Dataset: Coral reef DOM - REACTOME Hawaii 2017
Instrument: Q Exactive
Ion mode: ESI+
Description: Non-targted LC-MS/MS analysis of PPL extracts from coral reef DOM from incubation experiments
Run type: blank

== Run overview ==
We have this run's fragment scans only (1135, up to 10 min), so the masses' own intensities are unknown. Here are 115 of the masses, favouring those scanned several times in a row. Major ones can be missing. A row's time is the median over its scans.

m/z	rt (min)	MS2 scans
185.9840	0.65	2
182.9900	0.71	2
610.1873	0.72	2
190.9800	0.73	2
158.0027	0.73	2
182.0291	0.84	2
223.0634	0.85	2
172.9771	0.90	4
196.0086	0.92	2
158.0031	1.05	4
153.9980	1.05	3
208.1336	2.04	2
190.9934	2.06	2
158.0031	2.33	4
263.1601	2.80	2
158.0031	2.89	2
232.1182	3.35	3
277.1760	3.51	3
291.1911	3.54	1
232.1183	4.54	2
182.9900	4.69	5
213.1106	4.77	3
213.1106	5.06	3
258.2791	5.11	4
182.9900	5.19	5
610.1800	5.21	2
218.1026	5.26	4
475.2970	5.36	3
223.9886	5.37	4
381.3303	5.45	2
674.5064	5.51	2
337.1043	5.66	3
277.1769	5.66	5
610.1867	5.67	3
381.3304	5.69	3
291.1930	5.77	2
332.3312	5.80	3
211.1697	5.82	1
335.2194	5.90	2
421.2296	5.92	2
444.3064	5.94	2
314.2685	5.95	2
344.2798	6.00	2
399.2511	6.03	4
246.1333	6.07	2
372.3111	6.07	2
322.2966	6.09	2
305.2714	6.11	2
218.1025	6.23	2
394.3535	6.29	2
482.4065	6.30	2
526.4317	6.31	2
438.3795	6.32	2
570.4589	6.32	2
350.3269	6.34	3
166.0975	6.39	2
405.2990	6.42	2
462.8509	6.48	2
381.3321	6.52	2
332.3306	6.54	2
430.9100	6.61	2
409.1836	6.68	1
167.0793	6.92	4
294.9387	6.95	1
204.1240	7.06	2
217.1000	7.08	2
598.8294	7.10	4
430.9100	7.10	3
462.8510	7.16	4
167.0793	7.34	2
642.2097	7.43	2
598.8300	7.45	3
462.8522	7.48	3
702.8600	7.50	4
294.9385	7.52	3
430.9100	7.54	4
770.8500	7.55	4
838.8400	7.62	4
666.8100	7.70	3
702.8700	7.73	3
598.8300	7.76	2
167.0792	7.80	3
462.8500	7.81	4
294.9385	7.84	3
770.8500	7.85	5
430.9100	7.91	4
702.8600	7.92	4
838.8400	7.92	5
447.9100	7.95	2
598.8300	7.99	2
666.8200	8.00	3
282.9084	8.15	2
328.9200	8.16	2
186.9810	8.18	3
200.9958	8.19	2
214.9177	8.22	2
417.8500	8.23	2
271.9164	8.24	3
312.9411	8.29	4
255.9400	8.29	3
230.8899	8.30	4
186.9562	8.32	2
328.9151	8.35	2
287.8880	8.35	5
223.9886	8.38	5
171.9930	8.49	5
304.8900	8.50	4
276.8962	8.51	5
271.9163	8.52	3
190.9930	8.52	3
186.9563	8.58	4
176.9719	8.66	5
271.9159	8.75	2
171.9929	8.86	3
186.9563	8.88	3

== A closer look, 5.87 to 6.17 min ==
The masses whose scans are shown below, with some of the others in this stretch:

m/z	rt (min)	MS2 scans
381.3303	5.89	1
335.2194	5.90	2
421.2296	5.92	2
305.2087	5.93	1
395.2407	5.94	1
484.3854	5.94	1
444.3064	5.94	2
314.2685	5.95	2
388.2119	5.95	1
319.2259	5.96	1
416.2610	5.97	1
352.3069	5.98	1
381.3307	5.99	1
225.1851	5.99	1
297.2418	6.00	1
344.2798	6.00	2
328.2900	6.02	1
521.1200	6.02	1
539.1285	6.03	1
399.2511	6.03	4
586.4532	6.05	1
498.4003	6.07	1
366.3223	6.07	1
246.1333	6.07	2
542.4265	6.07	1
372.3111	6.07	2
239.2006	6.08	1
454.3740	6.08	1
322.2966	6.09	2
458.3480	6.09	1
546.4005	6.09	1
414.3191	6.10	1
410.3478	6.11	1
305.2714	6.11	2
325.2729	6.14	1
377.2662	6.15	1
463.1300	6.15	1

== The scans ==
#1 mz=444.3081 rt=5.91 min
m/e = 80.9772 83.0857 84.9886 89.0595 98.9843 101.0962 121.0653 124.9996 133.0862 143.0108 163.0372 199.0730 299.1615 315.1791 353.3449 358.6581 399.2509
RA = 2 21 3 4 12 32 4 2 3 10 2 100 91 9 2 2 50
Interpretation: C20H47NO7P+; most likely C20H43O7P as [M+NH4]+. No structure assigned.
Candidates for C20H43O7P [M+NH4]+, with the chance of each:
- CCCCCCOCCOP(=O)(OCCOCCCC)OCCOCCCC (in silico) 10%
- other 90%
Peak formulas, by exact mass:
- 83.0857 C6H11+
- 89.0595 C4H9O2+
- 98.9843 H4O4P+
- 101.0962 C6H13O+
- 143.0108 C2H8O5P+
- 199.0730 C6H16O5P+
- 299.1615 C12H28O6P+
- 399.2509 C18H40O7P+

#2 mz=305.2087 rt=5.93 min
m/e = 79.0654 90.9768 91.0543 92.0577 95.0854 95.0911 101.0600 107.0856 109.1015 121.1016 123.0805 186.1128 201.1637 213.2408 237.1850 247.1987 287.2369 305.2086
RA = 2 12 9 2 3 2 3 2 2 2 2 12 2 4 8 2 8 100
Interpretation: No confident formula. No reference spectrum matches.

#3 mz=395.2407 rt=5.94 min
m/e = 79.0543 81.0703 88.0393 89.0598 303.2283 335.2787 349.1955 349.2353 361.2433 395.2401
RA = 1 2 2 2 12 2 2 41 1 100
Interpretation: Losses from the precursor: CH2O2 to 349.2353. Formula candidates: C20H36NaO6+, score 0.34. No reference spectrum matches.

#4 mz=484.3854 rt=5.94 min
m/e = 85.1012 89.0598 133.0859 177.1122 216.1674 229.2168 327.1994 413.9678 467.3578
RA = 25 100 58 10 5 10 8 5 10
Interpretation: C24H54NO8+; most likely C24H50O8 as [M+NH4]+. No structure assigned.
Candidates for C24H50O8 [M+NH4]+, with the chance of each:
- CCCCCCCCCCOCCOCCOCCOCCOCCOCCOCCO 49%
- CC(C)CCCCCCCOCCOCCOCCOCCOCCOCCOCCO 4%
- other 47%
Peak formulas, by exact mass:
- 85.1012 C6H13+
- 89.0598 C4H9O2+
- 133.0859 C6H13O3+
- 177.1122 C8H17O4+
- 229.2168 C14H29O2+
- 467.3578 C24H51O8+

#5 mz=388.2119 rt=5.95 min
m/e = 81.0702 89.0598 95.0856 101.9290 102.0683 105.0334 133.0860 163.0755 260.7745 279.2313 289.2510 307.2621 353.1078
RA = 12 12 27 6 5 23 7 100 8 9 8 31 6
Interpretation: Tentative composition C22H30NO5+.
Peak formulas, by exact mass:
- 81.0702 C6H9+
- 95.0856 C7H11+
- 105.0334 C7H5O+
- 163.0755 C10H11O2+

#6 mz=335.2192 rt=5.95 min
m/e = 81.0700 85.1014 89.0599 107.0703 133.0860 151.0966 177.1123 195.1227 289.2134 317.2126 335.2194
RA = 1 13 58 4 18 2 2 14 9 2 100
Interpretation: Losses from the precursor: CH2O2 to 289.2134. Formula candidates: C18H32NaO4+, score 0.23. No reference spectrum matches.

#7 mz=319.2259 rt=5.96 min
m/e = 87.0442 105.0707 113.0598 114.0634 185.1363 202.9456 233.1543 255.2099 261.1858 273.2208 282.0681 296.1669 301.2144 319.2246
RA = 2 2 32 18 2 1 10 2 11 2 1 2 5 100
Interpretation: Losses from the precursor: H2O to 301.2144. No confident formula. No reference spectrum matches.

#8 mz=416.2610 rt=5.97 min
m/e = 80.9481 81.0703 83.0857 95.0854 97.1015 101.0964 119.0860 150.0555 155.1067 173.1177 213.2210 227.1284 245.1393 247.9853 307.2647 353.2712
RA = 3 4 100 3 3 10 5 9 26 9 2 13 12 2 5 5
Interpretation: Formula candidates: C19H39NNaO7+, score 0.12. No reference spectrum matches.

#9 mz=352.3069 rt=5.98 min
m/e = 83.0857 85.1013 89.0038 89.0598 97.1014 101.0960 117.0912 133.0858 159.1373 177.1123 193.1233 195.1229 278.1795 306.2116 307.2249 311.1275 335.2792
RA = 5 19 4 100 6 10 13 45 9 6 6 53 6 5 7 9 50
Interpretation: C18H42NO5+; most likely C18H38O5 as [M+NH4]+. No structure assigned. Class: Organooxygen compounds.
Candidates for C18H38O5 [M+NH4]+, with the chance of each:
- 2-[2-[2-(2-decoxyethoxy)ethoxy]ethoxy]ethanol, CCCCCCCCCCOCCOCCOCCOCCO 37%
- 2-[2-[2-[2-(8-methylnonoxy)ethoxy]ethoxy]ethoxy]ethanol, CC(C)CCCCCCCOCCOCCOCCOCCO 5%
- other 58%
Peak formulas, by exact mass:
- 83.0857 C6H11+
- 85.1013 C6H13+
- 97.1014 C7H13+
- 101.0960 C6H13O+
- 117.0912 C6H13O2+
- 159.1373 C9H19O2+
- 195.1229 C8H19O5+
- 335.2792 C18H39O5+

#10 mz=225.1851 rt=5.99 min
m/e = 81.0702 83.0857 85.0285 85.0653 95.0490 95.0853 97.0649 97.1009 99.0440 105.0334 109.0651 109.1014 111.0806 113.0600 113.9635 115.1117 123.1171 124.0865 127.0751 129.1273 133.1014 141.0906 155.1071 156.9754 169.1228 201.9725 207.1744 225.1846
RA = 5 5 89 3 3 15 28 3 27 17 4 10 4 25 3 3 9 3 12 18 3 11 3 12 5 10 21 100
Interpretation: The ion is C14H25O2+.
Peak formulas, by exact mass:
- 81.0702 C6H9+
- 83.0857 C6H11+
- 85.0285 C4H5O2+
- 95.0853 C7H11+
- 97.0649 C6H9O+
- 99.0440 C5H7O2+
- 109.0651 C7H9O+
- 109.1014 C8H13+
- 111.0806 C7H11O+
- 113.0600 C6H9O2+
- 123.1171 C9H15+
- 127.0751 C7H11O2+
- 129.1273 C8H17O+
- 141.0906 C8H13O2+
- 169.1228 C10H17O2+
- 207.1744 C14H23O+
- 225.1846 precursor

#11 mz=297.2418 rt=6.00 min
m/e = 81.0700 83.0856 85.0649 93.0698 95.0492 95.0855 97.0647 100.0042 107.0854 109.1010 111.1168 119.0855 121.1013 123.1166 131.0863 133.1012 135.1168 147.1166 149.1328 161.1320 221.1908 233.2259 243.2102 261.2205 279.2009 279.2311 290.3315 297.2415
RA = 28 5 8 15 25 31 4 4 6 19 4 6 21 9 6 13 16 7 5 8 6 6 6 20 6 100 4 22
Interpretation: The ion is C18H33O3+.
Peak formulas, by exact mass:
- 81.0700 C6H9+
- 83.0856 C6H11+
- 85.0649 C5H9O+
- 93.0698 C7H9+
- 95.0492 C6H7O+
- 95.0855 C7H11+
- 107.0854 C8H11+
- 109.1010 C8H13+
- 111.1168 C8H15+
- 119.0855 C9H11+
- 121.1013 C9H13+
- 123.1166 C9H15+
- 131.0863 C10H11+
- 133.1012 C10H13+
- 135.1168 C10H15+
- 147.1166 C11H15+
- 149.1328 C11H17+
- 161.1320 C12H17+
- 221.1908 C15H25O+
- 233.2259 C17H29+
- 243.2102 C18H27+
- 261.2205 C18H29O+
- 279.2311 C18H31O2+
- 297.2415 precursor

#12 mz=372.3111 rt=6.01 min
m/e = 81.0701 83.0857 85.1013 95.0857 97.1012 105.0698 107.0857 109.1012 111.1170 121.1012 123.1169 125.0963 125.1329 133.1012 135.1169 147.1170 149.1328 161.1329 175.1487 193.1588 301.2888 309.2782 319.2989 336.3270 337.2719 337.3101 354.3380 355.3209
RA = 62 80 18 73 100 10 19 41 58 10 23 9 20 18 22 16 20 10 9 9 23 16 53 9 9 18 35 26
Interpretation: C21H42NO4+; most likely C21H38O4 as [M+NH4]+. No structure assigned. Class: Fatty Acyls.
Peak formulas, by exact mass:
- 81.0701 C6H9+
- 83.0857 C6H11+
- 85.1013 C6H13+
- 95.0857 C7H11+
- 97.1012 C7H13+
- 105.0698 C8H9+
- 107.0857 C8H11+
- 109.1012 C8H13+
- 111.1170 C8H15+
- 121.1012 C9H13+
- 123.1169 C9H15+
- 125.0963 C8H13O+
- 125.1329 C9H17+
- 133.1012 C10H13+
- 135.1169 C10H15+
- 147.1170 C11H15+
- 149.1328 C11H17+
- 161.1329 C12H17+
- 175.1487 C13H19+
- 193.1588 C13H21O+
- 309.2782 C20H37O2+

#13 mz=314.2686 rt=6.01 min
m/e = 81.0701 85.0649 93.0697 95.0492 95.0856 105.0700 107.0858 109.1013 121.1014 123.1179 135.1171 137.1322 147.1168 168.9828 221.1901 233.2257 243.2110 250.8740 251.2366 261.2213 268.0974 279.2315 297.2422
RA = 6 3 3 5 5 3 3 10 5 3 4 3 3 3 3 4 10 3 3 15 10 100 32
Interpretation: The ion is C18H36NO3+.
Peak formulas, by exact mass:
- 81.0701 C6H9+
- 95.0492 C6H7O+
- 95.0856 C7H11+
- 109.1013 C8H13+
- 121.1014 C9H13+
- 233.2257 C17H29+
- 243.2110 C18H27+
- 261.2213 C18H29O+
- 279.2315 C18H31O2+
- 297.2422 C18H33O3+

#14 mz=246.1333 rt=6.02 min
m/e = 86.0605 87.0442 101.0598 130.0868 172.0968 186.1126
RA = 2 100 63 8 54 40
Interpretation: C11H20NO5+; most likely C11H19NO5 as [M+H]+. No structure assigned.
Candidates for C11H19NO5 [M+H]+, with the chance of each:
- CCC(=O)OCCN(CCOC(C)=O)C(C)=O (in silico) 14%
- CCC(=O)N(CCOC(C)=O)CCOC(C)=O (in silico) 5%
- other 81%
Peak formulas, by exact mass:
- 87.0442 C4H7O2+
- 101.0598 C5H9O2+
- 130.0868 C6H12NO2+
- 172.0968 C8H14NO3+
- 186.1126 C9H16NO3+

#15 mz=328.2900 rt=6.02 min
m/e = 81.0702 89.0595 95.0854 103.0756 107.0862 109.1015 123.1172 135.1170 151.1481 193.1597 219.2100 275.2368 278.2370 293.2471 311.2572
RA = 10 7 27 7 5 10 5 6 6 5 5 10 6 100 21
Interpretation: No confident formula. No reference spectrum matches.

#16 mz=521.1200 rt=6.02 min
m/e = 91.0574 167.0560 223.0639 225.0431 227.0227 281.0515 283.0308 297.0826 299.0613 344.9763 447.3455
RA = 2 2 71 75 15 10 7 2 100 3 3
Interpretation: Likely siloxane background ion.

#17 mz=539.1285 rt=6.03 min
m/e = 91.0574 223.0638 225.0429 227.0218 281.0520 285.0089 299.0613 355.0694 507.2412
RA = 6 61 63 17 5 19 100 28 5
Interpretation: Likely siloxane background ion.

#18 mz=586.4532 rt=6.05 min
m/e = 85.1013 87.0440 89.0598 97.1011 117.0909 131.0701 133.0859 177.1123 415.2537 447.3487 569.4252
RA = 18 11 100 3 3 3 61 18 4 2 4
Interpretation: [M+NH4]+ of C29H60O10; probably CCCCCCCCCCCOCCOCCOCCOCCOCCOCCOCCOCCOCCO or a near isomer.
Peak formulas, by exact mass:
- 85.1013 C6H13+
- 87.0440 C4H7O2+
- 89.0598 C4H9O2+
- 133.0859 C6H13O3+
- 177.1123 C8H17O4+
- 415.2537 C18H39O10+

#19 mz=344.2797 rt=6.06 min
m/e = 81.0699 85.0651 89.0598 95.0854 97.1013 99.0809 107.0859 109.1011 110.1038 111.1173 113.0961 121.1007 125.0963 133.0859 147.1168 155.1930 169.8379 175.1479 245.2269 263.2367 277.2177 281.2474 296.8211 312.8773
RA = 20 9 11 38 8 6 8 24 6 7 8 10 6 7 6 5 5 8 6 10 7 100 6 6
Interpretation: The ion is C19H38NO4+.
Peak formulas, by exact mass:
- 81.0699 C6H9+
- 85.0651 C5H9O+
- 95.0854 C7H11+
- 97.1013 C7H13+
- 99.0809 C6H11O+
- 107.0859 C8H11+
- 109.1011 C8H13+
- 111.1173 C8H15+
- 113.0961 C7H13O+
- 121.1007 C9H13+
- 125.0963 C8H13O+
- 147.1168 C11H15+
- 175.1479 C13H19+
- 245.2269 C18H29+
- 263.2367 C18H31O+
- 281.2474 C18H33O2+

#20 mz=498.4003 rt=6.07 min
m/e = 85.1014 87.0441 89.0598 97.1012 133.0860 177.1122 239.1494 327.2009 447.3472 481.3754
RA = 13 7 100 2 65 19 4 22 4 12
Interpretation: [M+NH4]+ of C25H52O8; a weak lead is CCCCCCCCCCCOCCOCCOCCOCCOCCOCCOCCO or something close to it.
Peak formulas, by exact mass:
- 85.1014 C6H13+
- 87.0441 C4H7O2+
- 89.0598 C4H9O2+
- 133.0860 C6H13O3+
- 177.1122 C8H17O4+
- 327.2009 C14H31O8+
- 481.3754 C25H53O8+

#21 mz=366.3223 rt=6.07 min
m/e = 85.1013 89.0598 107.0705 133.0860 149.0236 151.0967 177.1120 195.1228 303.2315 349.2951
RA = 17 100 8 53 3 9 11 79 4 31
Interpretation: C19H44NO5+; most likely C19H40O5 as [M+NH4]+. No structure assigned.
Candidates for C19H40O5 [M+NH4]+, with the chance of each:
- 2-[2-[2-(2-undecoxyethoxy)ethoxy]ethoxy]ethanol, CCCCCCCCCCCOCCOCCOCCOCCO 49%
- other 51%
Peak formulas, by exact mass:
- 85.1013 C6H13+
- 107.0705 C4H11O3+
- 151.0967 C6H15O4+
- 195.1228 C8H19O5+
- 349.2951 C19H41O5+

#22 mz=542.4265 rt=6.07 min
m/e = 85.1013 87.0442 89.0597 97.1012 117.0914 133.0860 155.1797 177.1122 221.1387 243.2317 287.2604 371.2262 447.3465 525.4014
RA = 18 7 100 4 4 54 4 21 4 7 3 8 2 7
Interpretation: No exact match. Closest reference: Polidocanol, CCCCCCCCCCCCOCCOCCOCCOCCOCCOCCOCCOCCOCCO ([M+NH4]+ 600.4681), shifted by -58.0419 (-C3H6O). 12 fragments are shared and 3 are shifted. Ion C27H60NO9+, neutral C27H56O9. Treat the relationship as a lead only.
Peak formulas, by exact mass:
- 85.1013 C6H13+
- 87.0442 C4H7O2+
- 89.0597 C4H9O2+
- 97.1012 C7H13+
- 117.0914 C6H13O2+
- 133.0860 C6H13O3+
- 155.1797 C11H23+
- 177.1122 C8H17O4+
- 221.1387 C10H21O5+
- 243.2317 C15H31O2+
- 525.4014 C27H57O9+

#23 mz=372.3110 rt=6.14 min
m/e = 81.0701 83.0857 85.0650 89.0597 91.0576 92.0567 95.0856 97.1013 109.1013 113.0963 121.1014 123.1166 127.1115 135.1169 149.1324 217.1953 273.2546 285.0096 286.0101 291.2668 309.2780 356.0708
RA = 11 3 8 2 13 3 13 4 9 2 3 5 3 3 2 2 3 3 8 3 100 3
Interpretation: C21H42NO4+; most likely C21H38O4 as [M+NH4]+. No structure assigned. Class: Fatty Acyls.
Peak formulas, by exact mass:
- 81.0701 C6H9+
- 85.0650 C5H9O+
- 95.0856 C7H11+
- 109.1013 C8H13+
- 123.1166 C9H15+
- 309.2780 C20H37O2+

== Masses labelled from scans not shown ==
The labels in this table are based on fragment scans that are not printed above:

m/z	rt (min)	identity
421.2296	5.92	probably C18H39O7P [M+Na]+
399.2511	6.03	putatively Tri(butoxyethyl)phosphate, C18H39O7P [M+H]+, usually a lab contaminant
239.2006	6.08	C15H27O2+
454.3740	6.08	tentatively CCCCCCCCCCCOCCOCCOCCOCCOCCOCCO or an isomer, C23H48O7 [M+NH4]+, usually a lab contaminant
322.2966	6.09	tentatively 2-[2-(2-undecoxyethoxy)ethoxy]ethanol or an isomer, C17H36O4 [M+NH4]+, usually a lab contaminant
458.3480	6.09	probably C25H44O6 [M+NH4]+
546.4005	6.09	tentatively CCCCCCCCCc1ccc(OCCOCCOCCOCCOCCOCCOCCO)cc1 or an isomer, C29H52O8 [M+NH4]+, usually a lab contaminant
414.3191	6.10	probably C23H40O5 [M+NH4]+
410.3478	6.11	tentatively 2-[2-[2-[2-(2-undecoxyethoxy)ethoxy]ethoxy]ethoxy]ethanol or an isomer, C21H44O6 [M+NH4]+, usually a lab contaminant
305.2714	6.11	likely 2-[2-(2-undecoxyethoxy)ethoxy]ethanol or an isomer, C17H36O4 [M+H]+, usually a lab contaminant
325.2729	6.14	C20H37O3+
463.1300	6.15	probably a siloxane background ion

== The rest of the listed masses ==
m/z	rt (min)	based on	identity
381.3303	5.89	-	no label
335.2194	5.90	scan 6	no label
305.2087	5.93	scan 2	no label
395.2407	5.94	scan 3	no label
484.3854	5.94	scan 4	probably C24H50O8 [M+NH4]+
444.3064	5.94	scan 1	probably C20H43O7P [M+NH4]+
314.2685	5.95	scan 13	C18H36NO3+
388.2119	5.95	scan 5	tentatively C22H30NO5+
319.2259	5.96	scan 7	no label
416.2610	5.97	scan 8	no label
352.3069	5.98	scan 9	probably C18H38O5 [M+NH4]+
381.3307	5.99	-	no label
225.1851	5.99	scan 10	C14H25O2+
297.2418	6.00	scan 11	C18H33O3+
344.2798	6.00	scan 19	C19H38NO4+
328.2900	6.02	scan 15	no label
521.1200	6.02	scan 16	probably a siloxane background ion
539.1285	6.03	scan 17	probably a siloxane background ion
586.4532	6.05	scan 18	likely CCCCCCCCCCCOCCOCCOCCOCCOCCOCCOCCOCCOCCO or an isomer, C29H60O10 [M+NH4]+, usually a lab contaminant
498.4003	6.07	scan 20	tentatively CCCCCCCCCCCOCCOCCOCCOCCOCCOCCOCCO or an isomer, C25H52O8 [M+NH4]+, usually a lab contaminant
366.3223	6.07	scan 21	probably C19H40O5 [M+NH4]+, in a PEG-type series, so probably a contaminant
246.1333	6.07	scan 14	probably C11H19NO5 [M+H]+
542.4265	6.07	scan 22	probably C27H56O9 [M+NH4]+, in a PEG-type series, so probably a contaminant
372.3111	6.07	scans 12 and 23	probably C21H38O4 [M+NH4]+
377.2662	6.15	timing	probably [M+Na]+ of the molecule that gives 372.3111 (C21H38O4)

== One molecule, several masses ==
- At 6.07 min, 2 masses probably come from one molecule, C21H38O4: 372.3111 [M+NH4]+ and 377.2662 [M+Na]+.